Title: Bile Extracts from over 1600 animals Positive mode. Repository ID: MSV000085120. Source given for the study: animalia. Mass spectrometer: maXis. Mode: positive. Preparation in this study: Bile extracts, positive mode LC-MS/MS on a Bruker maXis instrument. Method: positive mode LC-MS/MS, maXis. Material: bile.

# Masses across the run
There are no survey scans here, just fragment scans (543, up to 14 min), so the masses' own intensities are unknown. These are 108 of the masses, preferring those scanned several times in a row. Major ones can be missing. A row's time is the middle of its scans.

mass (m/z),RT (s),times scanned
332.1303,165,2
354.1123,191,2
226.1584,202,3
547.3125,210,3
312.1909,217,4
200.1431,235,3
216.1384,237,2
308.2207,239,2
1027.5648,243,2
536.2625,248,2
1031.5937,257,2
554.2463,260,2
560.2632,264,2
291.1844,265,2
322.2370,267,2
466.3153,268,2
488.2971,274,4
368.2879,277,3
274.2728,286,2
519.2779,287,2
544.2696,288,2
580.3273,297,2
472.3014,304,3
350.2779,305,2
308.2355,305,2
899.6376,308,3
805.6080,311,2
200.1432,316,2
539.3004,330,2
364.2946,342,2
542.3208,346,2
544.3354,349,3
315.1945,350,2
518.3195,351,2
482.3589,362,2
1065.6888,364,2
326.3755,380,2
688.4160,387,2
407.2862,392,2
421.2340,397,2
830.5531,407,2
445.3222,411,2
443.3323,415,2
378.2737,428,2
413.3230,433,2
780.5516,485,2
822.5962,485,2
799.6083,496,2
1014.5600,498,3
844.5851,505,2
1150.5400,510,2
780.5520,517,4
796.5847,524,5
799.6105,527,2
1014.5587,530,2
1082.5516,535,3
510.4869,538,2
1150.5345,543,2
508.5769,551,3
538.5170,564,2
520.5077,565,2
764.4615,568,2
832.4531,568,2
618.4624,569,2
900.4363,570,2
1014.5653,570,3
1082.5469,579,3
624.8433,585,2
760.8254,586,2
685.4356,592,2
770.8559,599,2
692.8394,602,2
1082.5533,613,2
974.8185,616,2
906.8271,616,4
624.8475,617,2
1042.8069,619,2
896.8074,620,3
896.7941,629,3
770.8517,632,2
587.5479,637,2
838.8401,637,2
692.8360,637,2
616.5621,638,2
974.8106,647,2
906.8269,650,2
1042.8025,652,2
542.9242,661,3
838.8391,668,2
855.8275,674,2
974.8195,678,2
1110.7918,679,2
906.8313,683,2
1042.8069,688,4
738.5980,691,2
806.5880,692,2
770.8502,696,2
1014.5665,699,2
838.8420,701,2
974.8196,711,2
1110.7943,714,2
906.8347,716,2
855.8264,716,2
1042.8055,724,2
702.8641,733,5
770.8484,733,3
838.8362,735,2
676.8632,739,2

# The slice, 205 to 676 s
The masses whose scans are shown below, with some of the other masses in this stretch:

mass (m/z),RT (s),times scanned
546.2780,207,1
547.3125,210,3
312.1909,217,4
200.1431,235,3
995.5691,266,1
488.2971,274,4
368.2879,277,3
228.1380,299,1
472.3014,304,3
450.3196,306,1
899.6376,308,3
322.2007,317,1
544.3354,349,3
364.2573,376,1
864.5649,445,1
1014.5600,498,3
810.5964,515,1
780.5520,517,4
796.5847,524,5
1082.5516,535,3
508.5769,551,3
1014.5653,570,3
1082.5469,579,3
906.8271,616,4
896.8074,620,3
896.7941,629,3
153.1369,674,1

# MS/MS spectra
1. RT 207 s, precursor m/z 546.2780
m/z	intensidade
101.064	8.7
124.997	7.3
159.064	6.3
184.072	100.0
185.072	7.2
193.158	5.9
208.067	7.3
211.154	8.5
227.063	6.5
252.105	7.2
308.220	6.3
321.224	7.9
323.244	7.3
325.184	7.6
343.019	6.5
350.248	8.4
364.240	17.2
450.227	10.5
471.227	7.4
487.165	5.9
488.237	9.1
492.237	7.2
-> Ion formula probably C26H45NO9P+. The call may need more than this one scan. Estimated probability 0.51.
Assigned peaks: m/z 159.064 C7H11O4+; m/z 184.072 C5H15NO4P+; m/z 193.158 C13H21O+; m/z 308.220 C18H30NO3+; m/z 321.224 C16H33O6+; m/z 350.248 C24H32NO+; m/z 450.227 C20H37NO8P+ (C6H8O lost); m/z 488.237 C23H39NO8P+ (C3H6O lost); m/z 492.237 C22H39NO9P+ (C4H6 lost)

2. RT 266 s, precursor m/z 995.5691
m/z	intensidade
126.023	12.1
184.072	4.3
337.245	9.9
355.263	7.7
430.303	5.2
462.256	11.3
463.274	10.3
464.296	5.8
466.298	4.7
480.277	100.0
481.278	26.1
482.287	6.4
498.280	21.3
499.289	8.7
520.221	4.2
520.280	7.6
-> Ion formula probably C52H87N2O12S2+. Estimated probability 0.54.

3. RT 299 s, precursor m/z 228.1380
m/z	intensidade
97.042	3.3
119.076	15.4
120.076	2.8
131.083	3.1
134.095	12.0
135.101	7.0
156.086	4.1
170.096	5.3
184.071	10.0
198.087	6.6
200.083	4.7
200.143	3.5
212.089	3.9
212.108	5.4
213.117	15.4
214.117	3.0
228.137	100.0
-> Precursor loses CO to 200.143. Fragments with one fitting formula: 170.096 C12H12N+, 135.101 C6H15O3+.

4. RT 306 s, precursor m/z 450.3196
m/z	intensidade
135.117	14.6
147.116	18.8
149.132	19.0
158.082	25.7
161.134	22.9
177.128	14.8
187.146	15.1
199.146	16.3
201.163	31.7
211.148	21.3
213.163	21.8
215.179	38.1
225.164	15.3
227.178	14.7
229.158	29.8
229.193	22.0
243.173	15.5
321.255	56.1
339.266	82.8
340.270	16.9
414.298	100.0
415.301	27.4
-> Ion formula C26H44NO5+; adduct and structure open. Possibly formed in the source. Estimated probability 1.00.
Assigned peaks: m/z 135.117 C10H15+; m/z 147.116 C11H15+; m/z 149.132 C11H17+; m/z 158.082 C7H12NO3+; m/z 177.128 C12H17O+; m/z 201.163 C15H21+; m/z 211.148 C16H19+; m/z 213.163 C16H21+; m/z 215.179 C16H23+; m/z 225.164 C17H21+; m/z 227.178 C17H23+; m/z 229.158 C16H21O+; m/z 243.173 C17H23O+; m/z 321.255 C24H33+; m/z 339.266 C24H35O+; m/z 414.298 C26H40NO3+ (2 H2O lost)

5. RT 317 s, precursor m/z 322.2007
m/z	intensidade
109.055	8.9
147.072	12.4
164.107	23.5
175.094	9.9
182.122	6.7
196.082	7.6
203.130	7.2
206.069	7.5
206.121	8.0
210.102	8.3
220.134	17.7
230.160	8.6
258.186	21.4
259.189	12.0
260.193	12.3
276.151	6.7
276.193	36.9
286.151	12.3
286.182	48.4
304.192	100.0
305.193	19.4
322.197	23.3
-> Ion C18H28NO4+, likely [M+H]+ of C18H27NO4; structure open. Estimated probability 0.78.
Assigned peaks: m/z 164.107 C10H14NO+ (C8H14O3 lost); m/z 220.134 C13H18NO2+ (C5H10O2 lost); m/z 258.186 C17H24NO+ (CH2O2 + H2O lost); m/z 276.193 C17H26NO2+ (CH2O2 lost); m/z 286.182 C18H24NO2+ (2 H2O lost); m/z 304.192 C18H26NO3+ (H2O lost); m/z 322.197 C18H28NO4+ precursor

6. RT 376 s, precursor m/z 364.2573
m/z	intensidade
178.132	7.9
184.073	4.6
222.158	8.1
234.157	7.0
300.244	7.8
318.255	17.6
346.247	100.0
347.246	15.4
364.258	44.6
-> Level 4: C20H33N3O3 | [M+H]+.
Assigned peaks: m/z 178.132 C10H16N3+ (C10H18O3 lost); m/z 222.158 C12H20N3O+ (C8H14O2 lost); m/z 300.244 C19H30N3+ (CH2O2 + H2O lost); m/z 318.255 C19H32N3O+ (CH2O2 lost); m/z 346.247 C20H32N3O2+ (H2O lost); m/z 364.258 C20H34N3O3+ precursor

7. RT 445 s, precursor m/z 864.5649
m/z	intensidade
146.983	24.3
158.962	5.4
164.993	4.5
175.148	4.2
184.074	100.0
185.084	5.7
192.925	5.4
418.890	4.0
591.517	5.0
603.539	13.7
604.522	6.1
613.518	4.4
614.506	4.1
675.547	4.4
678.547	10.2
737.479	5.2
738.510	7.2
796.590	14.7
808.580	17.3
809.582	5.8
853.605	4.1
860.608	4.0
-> Ion formula probably C46H84NNaO10P+. This ion alone may not settle the call. Estimated probability 0.60.
Assigned peaks: m/z 146.983 C2H5NaO4P+; m/z 175.148 C13H19+; m/z 591.517 C34H71O7+; m/z 737.479 C41H70O9P+

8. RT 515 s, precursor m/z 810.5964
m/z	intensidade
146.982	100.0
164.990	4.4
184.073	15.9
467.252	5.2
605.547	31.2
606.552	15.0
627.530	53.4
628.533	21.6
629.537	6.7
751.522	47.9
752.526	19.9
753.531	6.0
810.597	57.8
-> Ion formula C44H86NNaO8P+; adduct and structure open. Estimated probability 0.94. Class: Glycerophospholipids.
Assigned peaks: m/z 146.982 C2H5NaO4P+; m/z 467.252 C23H41NaO6P+; m/z 751.522 C41H77NaO8P+ (C3H9N lost); m/z 810.597 C44H86NNaO8P+ precursor

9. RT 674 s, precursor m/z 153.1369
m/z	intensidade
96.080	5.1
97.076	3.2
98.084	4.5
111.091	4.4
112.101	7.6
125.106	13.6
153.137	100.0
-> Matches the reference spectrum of 1,8-Diazabicyclo[5.4.0]undec-7-ene. Formula C9H16N2, ion [M+H]+, structure C1CCC2=NCCCN2CC1. (Azepanes).
Assigned peaks: m/z 96.080 C6H10N+ (C3H7N lost); m/z 111.091 C6H11N2+ (C3H6 lost); m/z 125.106 C7H13N2+ (C2H4 lost); m/z 153.137 C9H17N2+ precursor

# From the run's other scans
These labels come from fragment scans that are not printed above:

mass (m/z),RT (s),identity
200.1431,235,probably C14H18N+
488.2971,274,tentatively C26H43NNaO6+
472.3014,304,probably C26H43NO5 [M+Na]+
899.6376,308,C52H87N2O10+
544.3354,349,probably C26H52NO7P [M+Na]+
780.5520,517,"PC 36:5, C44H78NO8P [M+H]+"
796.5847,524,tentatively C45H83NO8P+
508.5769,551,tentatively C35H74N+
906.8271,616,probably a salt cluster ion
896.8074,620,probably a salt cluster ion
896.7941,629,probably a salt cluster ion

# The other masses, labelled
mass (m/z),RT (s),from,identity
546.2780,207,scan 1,tentatively C26H45NO9P+
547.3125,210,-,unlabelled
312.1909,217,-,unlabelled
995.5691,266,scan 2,tentatively C52H87N2O12S2+
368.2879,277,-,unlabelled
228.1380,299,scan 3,unlabelled
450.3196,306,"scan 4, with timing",probably [M+H]+ of the molecule that gives 472.3014 (C26H43NO5)
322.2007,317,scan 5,probably C18H27NO4 [M+H]+
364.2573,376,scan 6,probably C20H33N3O3 [M+H]+
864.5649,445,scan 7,tentatively C46H84NNaO10P+
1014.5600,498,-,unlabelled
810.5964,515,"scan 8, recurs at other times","C44H86NNaO8P+ (perhaps background, or a peak's tail)"
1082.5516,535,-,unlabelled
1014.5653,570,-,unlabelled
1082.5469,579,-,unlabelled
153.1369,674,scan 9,"putatively 1,8-Diazabicyclo[5.4.0]undec-7-ene, C9H16N2 [M+H]+, usually a lab contaminant"

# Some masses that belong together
- At 304 s, 2 masses probably come from one molecule, C26H43NO5: 472.3014 [M+Na]+ and 450.3196 [M+H]+.